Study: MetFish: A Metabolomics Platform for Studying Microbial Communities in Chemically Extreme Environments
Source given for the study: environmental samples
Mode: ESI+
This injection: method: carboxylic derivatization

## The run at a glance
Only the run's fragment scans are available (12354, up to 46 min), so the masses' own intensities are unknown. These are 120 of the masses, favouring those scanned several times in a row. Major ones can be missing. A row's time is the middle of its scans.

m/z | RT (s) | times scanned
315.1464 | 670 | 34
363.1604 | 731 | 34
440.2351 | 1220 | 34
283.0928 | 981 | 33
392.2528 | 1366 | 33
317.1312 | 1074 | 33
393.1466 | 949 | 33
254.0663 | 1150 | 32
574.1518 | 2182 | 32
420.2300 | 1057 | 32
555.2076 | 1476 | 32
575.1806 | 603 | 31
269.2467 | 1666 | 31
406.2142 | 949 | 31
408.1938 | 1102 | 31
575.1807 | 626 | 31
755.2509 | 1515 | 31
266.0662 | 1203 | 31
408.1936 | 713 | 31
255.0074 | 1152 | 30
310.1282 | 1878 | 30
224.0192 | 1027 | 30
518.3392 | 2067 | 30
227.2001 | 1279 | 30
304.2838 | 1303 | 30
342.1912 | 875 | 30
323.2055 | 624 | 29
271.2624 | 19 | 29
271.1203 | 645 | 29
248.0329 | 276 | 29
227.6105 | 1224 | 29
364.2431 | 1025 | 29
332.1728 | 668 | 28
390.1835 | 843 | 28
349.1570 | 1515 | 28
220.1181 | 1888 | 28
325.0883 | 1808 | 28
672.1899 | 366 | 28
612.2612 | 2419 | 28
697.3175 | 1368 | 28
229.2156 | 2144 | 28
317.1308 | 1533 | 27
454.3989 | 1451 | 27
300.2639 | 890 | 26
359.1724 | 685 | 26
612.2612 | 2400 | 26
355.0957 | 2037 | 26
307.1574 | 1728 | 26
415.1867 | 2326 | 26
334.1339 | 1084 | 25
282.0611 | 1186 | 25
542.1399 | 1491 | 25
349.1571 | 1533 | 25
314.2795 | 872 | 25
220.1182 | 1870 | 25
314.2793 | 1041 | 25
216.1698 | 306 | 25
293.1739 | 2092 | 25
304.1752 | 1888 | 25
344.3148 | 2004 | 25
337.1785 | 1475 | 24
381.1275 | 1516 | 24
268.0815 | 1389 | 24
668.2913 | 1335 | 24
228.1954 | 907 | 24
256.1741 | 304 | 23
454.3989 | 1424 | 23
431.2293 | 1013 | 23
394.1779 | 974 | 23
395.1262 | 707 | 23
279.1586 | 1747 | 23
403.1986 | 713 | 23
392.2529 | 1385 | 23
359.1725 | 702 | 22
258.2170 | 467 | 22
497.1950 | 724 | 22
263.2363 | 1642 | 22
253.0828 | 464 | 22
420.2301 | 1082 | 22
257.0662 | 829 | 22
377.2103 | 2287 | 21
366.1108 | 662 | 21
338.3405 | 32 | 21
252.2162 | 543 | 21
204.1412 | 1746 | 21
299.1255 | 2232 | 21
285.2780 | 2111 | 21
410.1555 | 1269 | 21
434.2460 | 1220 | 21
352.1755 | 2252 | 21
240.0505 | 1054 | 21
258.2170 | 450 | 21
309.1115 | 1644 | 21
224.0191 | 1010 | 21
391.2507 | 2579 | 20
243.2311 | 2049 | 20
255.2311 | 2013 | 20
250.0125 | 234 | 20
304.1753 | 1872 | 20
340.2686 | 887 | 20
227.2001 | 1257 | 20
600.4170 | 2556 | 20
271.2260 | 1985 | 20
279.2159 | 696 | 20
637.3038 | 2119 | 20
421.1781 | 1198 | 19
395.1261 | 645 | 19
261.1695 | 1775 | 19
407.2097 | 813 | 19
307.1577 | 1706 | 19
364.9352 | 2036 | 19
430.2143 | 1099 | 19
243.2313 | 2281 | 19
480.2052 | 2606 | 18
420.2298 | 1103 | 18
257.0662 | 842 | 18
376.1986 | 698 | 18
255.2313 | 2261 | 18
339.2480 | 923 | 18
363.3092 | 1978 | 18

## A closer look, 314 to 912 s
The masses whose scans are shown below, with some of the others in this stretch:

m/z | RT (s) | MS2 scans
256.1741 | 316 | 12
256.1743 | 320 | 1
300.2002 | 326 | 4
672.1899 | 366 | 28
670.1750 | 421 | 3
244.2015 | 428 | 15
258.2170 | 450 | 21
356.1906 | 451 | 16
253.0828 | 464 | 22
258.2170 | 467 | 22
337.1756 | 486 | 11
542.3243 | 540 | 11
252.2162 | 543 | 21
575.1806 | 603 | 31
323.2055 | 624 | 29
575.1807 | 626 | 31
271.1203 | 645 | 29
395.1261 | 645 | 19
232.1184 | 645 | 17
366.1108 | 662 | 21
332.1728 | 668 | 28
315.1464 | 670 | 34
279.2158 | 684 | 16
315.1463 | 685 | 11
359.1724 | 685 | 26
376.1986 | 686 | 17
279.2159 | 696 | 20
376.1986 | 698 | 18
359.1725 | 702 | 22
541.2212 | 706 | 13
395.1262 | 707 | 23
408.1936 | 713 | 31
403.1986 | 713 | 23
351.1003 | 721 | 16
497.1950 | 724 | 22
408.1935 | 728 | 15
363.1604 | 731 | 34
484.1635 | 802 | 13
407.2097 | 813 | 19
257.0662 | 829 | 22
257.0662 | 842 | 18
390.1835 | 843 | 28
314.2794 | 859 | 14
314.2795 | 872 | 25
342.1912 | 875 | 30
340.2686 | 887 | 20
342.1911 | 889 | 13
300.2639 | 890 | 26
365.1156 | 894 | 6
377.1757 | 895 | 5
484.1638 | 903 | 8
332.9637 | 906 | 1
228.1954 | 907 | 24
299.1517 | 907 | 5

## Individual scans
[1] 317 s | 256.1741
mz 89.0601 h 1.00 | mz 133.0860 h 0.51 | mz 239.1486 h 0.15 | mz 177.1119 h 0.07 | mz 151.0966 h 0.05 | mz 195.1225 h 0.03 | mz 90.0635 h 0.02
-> pentaethylene glycol, OCCOCCOCCOCCOCCO; C10H22O6, [M+NH4]+. No standard was run. Estimated probability 0.91. Class: Organooxygen compounds.
Possible structures for C10H22O6 [M+NH4]+ (probability):
pentaethylene glycol, OCCOCCOCCOCCOCCO, p=91%
something else, p=9%
Annotated peaks:
89.0601: C4H9O2+
133.0860: C6H13O3+
151.0966: C6H15O4+
177.1119: C8H17O4+
239.1486: C10H23O6+

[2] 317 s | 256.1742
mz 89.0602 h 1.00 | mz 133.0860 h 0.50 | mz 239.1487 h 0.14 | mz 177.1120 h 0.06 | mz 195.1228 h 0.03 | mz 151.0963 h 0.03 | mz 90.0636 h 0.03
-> pentaethylene glycol, OCCOCCOCCOCCOCCO; C10H22O6, [M+NH4]+. No standard was run. Estimated probability 0.91. Class: Organooxygen compounds.
Possible structures for C10H22O6 [M+NH4]+ (probability):
pentaethylene glycol, OCCOCCOCCOCCOCCO, p=91%
something else, p=9%
Annotated peaks:
89.0602: C4H9O2+
133.0860: C6H13O3+
177.1120: C8H17O4+
239.1487: C10H23O6+

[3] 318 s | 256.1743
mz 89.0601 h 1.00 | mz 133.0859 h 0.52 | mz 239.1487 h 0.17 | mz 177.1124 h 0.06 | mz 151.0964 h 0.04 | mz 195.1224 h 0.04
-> pentaethylene glycol, OCCOCCOCCOCCOCCO; C10H22O6, [M+NH4]+. No standard was run. Estimated probability 0.91. Class: Organooxygen compounds.
Possible structures for C10H22O6 [M+NH4]+ (probability):
pentaethylene glycol, OCCOCCOCCOCCOCCO, p=91%
something else, p=9%
Annotated peaks:
89.0601: C4H9O2+
133.0859: C6H13O3+
177.1124: C8H17O4+
239.1487: C10H23O6+

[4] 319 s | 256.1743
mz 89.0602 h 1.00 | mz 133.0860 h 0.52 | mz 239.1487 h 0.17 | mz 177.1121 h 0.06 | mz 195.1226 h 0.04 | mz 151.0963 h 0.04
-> pentaethylene glycol, OCCOCCOCCOCCOCCO; C10H22O6, [M+NH4]+. No standard was run. Estimated probability 0.91. Class: Organooxygen compounds.
Possible structures for C10H22O6 [M+NH4]+ (probability):
pentaethylene glycol, OCCOCCOCCOCCOCCO, p=91%
something else, p=9%
Annotated peaks:
89.0602: C4H9O2+
133.0860: C6H13O3+
177.1121: C8H17O4+
195.1226: C8H19O5+
239.1487: C10H23O6+

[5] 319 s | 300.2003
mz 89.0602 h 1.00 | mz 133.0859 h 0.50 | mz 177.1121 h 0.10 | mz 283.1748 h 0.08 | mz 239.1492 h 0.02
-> [M+NH4]+ of C12H26O7. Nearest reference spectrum Hexaethylene glycol, OCCOCCOCCOCCOCCOCCO; the fit is partial, so an isomer is as likely. Class: Organic oxygen compounds / Organooxygen compounds.
Annotated peaks:
89.0602: C4H9O2+
133.0859: C6H13O3+
283.1748: C12H27O7+

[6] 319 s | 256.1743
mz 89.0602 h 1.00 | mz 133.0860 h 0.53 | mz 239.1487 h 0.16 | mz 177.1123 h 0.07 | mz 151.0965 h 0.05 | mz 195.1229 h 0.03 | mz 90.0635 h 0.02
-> pentaethylene glycol, OCCOCCOCCOCCOCCO; C10H22O6, [M+NH4]+. No standard was run. Estimated probability 0.91. Class: Organooxygen compounds.
Possible structures for C10H22O6 [M+NH4]+ (probability):
pentaethylene glycol, OCCOCCOCCOCCOCCO, p=91%
something else, p=9%
Annotated peaks:
89.0602: C4H9O2+
133.0860: C6H13O3+
151.0965: C6H15O4+
177.1123: C8H17O4+
239.1487: C10H23O6+

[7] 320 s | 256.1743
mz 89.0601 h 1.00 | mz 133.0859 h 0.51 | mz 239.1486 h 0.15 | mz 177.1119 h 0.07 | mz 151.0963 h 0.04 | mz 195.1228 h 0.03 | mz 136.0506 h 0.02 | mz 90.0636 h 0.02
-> pentaethylene glycol, OCCOCCOCCOCCOCCO; C10H22O6, [M+NH4]+. No standard was run. Estimated probability 0.91. Class: Organooxygen compounds.
Possible structures for C10H22O6 [M+NH4]+ (probability):
pentaethylene glycol, OCCOCCOCCOCCOCCO, p=91%
something else, p=9%
Annotated peaks:
89.0601: C4H9O2+
133.0859: C6H13O3+
151.0963: C6H15O4+
177.1119: C8H17O4+
239.1486: C10H23O6+

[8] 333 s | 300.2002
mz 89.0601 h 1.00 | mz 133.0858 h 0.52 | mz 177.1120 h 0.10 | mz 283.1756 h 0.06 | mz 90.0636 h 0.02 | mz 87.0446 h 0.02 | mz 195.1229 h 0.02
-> C12H26O7, [M+NH4]+: Hexaethylene glycol or an isomer (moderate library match). OCCOCCOCCOCCOCCOCCO. Belongs to Organic oxygen compounds / Organooxygen compounds.
Annotated peaks:
87.0446: C4H7O2+
89.0601: C4H9O2+
133.0858: C6H13O3+

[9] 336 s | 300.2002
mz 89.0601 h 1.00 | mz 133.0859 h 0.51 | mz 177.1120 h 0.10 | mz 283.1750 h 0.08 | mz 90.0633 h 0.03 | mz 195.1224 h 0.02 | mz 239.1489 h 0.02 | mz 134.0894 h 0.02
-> Hexaethylene glycol, OCCOCCOCCOCCOCCOCCO; C12H26O7, [M+NH4]+. No standard was run. Estimated probability 0.94. Class: Organooxygen compounds.
Possible structures for C12H26O7 [M+NH4]+ (probability):
Hexaethylene glycol, OCCOCCOCCOCCOCCOCCO, p=94%
something else, p=6%
Annotated peaks:
89.0601: C4H9O2+
133.0859: C6H13O3+
283.1750: C12H27O7+

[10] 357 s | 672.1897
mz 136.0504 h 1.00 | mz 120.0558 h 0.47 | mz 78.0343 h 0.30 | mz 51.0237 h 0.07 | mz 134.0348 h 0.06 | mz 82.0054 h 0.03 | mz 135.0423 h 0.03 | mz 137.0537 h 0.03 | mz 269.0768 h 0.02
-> Level 4: C25H30FN7O14 | [M+H]+.
Annotated peaks:
120.0558: C6H6N3+
134.0348: C6H4N3O+
136.0504: C6H6N3O+

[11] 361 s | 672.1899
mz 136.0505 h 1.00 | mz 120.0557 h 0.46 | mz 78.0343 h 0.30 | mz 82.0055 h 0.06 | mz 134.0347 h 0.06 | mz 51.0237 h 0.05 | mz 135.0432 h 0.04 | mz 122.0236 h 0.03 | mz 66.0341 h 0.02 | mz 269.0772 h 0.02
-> C32H25F3N9O5+ fits the precursor's mass; [M+H]+ of C32H24F3N9O5. Structure not assigned.
Annotated peaks:
120.0557: C6H6N3+
134.0347: C6H4N3O+
136.0505: C6H6N3O+

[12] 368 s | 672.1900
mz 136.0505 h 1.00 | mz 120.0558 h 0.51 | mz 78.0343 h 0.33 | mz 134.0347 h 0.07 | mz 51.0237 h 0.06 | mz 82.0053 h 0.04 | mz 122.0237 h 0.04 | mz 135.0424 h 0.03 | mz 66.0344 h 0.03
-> Best formula C32H24F3N9O5 as [M+H]+; not identified further.
Annotated peaks:
120.0558: C6H6N3+
122.0237: C6H4NO2+
134.0347: C6H4N3O+
136.0505: C6H6N3O+

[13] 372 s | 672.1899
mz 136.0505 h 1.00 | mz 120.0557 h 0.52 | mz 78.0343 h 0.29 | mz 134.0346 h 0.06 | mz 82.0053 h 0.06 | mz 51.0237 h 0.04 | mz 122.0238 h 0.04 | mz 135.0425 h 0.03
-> Formula only (level 4): C25H30FN7O14, [M+H]+.
Annotated peaks:
120.0557: C6H6N3+
122.0238: C6H4NO2+
134.0346: C6H4N3O+
136.0505: C6H6N3O+

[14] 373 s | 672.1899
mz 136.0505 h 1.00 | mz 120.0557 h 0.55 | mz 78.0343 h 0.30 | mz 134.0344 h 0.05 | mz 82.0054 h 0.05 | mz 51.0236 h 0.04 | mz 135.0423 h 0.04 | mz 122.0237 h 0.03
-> Level 4: C25H30FN7O14 | [M+H]+.
Annotated peaks:
120.0557: C6H6N3+
134.0344: C6H4N3O+
136.0505: C6H6N3O+

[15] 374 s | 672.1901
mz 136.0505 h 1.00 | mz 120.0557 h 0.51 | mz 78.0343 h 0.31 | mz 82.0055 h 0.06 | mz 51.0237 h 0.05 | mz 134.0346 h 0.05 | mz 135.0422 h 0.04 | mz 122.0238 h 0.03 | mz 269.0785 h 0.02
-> Best formula C32H24F3N9O5 as [M+H]+; not identified further.
Annotated peaks:
120.0557: C6H6N3+
134.0346: C6H4N3O+
136.0505: C6H6N3O+

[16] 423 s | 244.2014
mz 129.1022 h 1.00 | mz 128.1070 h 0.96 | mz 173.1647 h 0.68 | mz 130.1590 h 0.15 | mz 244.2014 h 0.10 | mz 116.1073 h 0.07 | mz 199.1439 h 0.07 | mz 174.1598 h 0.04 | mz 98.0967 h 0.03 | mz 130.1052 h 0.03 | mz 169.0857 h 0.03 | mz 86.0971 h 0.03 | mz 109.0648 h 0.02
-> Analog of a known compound (CC=C(C)C(=O)NCCCNCCCCNC=O); mass difference -12.0000, -C. (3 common, 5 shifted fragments) Formula C12H25N3O2, [M+H]+.
Annotated peaks:
98.0967: C6H12N+
116.1073: C6H14NO+
128.1070: C7H14NO+
129.1022: C6H13N2O+
173.1647: C9H21N2O+
174.1598: C8H20N3O+
199.1439: C10H19N2O2+
244.2014: precursor

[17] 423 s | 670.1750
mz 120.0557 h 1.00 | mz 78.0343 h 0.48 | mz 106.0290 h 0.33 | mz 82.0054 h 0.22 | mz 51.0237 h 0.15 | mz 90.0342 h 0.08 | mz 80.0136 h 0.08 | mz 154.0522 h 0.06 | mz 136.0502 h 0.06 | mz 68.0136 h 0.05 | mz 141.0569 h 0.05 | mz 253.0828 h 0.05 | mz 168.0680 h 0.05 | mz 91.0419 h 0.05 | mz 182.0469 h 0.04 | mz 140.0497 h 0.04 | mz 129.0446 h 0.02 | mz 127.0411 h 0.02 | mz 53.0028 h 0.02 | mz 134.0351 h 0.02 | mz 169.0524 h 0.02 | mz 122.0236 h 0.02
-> Level 4: C32H22F3N9O5 | [M+H]+.
Annotated peaks:
106.0290: C6H4NO+
120.0557: C6H6N3+
136.0502: C6H6N3O+
140.0497: C10H6N+

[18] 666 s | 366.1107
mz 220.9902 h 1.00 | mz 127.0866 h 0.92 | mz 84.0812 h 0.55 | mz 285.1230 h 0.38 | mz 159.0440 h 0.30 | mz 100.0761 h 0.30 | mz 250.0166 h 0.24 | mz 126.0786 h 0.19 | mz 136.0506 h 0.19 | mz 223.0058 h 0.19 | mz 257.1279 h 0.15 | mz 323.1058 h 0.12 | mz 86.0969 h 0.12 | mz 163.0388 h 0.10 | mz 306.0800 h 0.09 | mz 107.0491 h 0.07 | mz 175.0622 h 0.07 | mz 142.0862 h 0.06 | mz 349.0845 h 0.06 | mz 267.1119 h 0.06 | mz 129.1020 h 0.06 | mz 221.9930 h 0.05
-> Likely formula C16H19N3O5S ([M+H]+, ion C16H20N3O5S+). Estimated probability 0.80.
Annotated peaks:
84.0812: C5H10N+
86.0969: C5H12N+
100.0761: C5H10NO+
107.0491: C7H7O+
127.0866: C6H11N2O+
129.1020: C6H13N2O+
136.0506: C6H6N3O+
142.0862: C7H12NO2+
159.0440: C10H7O2+
163.0388: C9H7O3+
223.0058: C10H7O4S+
250.0166: C11H8NO4S+
285.1230: C16H17N2O3+
306.0800: C15H16NO4S+
323.1058: C15H19N2O4S+

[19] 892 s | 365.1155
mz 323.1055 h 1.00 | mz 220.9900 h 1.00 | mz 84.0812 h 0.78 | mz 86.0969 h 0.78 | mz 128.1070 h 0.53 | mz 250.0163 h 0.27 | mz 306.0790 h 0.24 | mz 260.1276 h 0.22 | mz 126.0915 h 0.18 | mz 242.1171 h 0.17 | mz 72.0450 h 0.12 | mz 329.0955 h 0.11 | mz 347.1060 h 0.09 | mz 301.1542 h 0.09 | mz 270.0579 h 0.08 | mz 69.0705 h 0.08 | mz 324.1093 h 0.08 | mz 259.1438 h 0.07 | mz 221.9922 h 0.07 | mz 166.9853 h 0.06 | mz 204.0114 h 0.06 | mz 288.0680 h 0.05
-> Best ion formula, uncertain: C17H21N2O5S+. Estimated probability 0.63.
Annotated peaks:
69.0705: C5H9+
72.0450: C3H6NO+
84.0812: C5H10N+
86.0969: C5H12N+
126.0915: C7H12NO+
128.1070: C7H14NO+
204.0114: C10H6NO2S+
242.1171: C15H16NO2+
259.1438: C15H19N2O2+
329.0955: C17H17N2O3S+
347.1060: C17H19N2O4S+

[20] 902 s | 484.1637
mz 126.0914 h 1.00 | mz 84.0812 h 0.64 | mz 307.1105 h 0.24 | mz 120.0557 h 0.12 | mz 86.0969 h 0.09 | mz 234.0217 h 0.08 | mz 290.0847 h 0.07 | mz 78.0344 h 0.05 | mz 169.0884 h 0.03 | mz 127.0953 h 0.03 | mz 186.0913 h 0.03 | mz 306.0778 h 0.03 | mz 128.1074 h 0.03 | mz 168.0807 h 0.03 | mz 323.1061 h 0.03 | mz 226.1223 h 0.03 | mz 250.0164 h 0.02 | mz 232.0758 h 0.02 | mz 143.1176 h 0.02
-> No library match. Ranked ion formulas (unconfirmed): C23H26N5O5S+, score 0.10. Fragments with one fitting formula: 126.0914 C7H12NO+, 120.0557 C6H6N3+, 86.0969 C5H12N+, 84.0812 C5H10N+. Possible markers: 84.0812 (lysine or pipecolate immonium).

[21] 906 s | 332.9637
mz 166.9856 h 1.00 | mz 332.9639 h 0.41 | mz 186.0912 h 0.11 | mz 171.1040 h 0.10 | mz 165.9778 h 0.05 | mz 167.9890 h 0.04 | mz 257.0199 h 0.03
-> The ion at 166.9856 would be the monomer if this is a proton-bound dimer. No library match. Ranked ion formulas (unconfirmed): C10H6FN2O6S2+, score 0.58. Top candidate: [M+H]+ of C10H5FN2O6S2.

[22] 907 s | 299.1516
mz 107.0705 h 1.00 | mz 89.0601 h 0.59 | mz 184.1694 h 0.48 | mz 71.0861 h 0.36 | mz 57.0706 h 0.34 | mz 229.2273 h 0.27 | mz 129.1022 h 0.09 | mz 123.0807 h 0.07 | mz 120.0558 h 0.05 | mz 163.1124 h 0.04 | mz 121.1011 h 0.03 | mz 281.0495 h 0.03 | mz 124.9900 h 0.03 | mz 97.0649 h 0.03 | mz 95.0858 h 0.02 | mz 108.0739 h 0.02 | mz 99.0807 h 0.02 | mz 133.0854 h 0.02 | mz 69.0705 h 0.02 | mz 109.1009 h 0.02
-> Likely formula C12H26O6S ([M+H]+, ion C12H27O6S+). Estimated probability 0.75.
Possible structures for C12H26O6S [M+H]+ (probability):
2-(2-octoxyethoxy)ethyl hydrogen sulfate, CCCCCCCCOCCOCCOS(=O)(=O)O, p=44%
something else, p=56%
Annotated peaks:
57.0706: C4H9+
71.0861: C5H11+
89.0601: C4H9O2+
107.0705: C4H11O3+
123.0807: C8H11O+

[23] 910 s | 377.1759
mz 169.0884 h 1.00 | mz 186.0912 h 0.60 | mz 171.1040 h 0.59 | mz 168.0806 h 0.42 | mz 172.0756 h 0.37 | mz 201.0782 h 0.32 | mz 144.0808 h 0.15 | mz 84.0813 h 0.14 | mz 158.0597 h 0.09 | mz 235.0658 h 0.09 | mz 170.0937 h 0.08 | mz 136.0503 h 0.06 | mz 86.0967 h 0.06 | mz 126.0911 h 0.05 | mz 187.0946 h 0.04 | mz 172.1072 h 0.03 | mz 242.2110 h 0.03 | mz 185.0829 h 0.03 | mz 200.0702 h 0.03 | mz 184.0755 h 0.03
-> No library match. Ranked ion formulas (unconfirmed): C22H22FN4O+, score 0.13. Fragments with one fitting formula: 144.0808 C10H10N+, 136.0503 C6H6N3O+, 86.0967 C5H12N+, 84.0813 C5H10N+.

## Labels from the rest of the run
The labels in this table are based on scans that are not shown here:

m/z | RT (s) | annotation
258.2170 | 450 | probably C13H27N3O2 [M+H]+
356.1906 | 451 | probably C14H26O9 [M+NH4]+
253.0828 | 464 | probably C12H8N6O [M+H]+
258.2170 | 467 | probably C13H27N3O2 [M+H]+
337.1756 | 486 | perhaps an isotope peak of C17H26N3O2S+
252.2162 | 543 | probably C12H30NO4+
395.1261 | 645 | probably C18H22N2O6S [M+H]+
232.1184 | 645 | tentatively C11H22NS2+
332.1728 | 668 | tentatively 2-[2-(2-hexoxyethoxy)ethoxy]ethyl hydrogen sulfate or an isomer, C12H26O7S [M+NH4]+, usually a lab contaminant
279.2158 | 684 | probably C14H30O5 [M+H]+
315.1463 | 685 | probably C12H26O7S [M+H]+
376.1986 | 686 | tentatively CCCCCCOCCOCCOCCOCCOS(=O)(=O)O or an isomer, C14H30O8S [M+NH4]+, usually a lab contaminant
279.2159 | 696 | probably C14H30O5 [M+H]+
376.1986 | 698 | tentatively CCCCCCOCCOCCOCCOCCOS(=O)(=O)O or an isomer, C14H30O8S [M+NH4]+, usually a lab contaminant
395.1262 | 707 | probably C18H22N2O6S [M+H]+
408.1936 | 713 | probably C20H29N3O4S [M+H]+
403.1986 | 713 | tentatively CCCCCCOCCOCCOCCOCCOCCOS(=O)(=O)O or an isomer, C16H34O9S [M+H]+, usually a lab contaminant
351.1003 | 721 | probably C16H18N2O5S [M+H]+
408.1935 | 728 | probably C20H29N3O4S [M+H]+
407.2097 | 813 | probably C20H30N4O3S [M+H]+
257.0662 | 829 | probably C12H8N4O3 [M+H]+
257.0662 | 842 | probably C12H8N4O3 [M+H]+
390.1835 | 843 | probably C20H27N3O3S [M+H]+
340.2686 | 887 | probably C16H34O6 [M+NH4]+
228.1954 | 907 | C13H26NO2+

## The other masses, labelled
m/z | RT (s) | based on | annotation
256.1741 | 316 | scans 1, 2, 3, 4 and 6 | pentaethylene glycol, C10H22O6 [M+NH4]+, usually a lab contaminant
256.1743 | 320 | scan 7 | pentaethylene glycol, C10H22O6 [M+NH4]+, usually a lab contaminant
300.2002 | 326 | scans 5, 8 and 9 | Hexaethylene glycol, C12H26O7 [M+NH4]+, usually a lab contaminant
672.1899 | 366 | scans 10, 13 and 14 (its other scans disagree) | probably C25H30FN7O14 [M+H]+
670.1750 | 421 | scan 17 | probably C32H22F3N9O5 [M+H]+
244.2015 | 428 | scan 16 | probably C12H25N3O2 [M+H]+
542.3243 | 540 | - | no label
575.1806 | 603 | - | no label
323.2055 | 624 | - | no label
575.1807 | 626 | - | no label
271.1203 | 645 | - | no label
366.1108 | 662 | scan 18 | probably C16H19N3O5S [M+H]+
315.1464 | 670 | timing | probably [M+H]+ of the molecule that gives 332.1728 (C12H26O7S), usually a lab contaminant
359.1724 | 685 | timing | probably [M+H]+ of the molecule that gives 376.1986 (tentatively CCCCCCOCCOCCOCCOCCOS(=O)(=O)O or an isomer), usually a lab contaminant
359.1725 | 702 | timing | probably [M+H]+ of the molecule that gives 376.1986 (tentatively CCCCCCOCCOCCOCCOCCOS(=O)(=O)O or an isomer), usually a lab contaminant
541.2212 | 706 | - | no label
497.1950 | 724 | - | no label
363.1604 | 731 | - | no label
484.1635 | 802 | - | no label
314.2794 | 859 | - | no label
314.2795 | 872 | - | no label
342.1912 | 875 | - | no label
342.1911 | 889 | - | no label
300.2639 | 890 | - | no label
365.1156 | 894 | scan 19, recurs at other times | tentatively C17H21N2O5S+ (perhaps background, or a peak's tail)
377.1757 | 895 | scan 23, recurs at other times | no label (perhaps background, or a peak's tail)
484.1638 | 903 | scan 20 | no label
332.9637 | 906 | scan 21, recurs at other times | no label (perhaps background, or a peak's tail)
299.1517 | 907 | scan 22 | probably C12H26O6S [M+H]+

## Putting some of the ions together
- At 668 s, 2 masses probably come from one molecule, tentatively 2-[2-(2-hexoxyethoxy)ethoxy]ethyl hydrogen sulfate or an isomer (C12H26O7S), usually a lab contaminant: 332.1728 [M+NH4]+ and 315.1464 [M+H]+.
- At 686 s, 2 masses probably come from one molecule, tentatively CCCCCCOCCOCCOCCOCCOS(=O)(=O)O or an isomer (C14H30O8S), usually a lab contaminant: 376.1986 [M+NH4]+ and 359.1724 [M+H]+.
- At 698 s, 2 masses probably come from one molecule, tentatively CCCCCCOCCOCCOCCOCCOS(=O)(=O)O or an isomer (C14H30O8S), usually a lab contaminant: 376.1986 [M+NH4]+ and 359.1725 [M+H]+.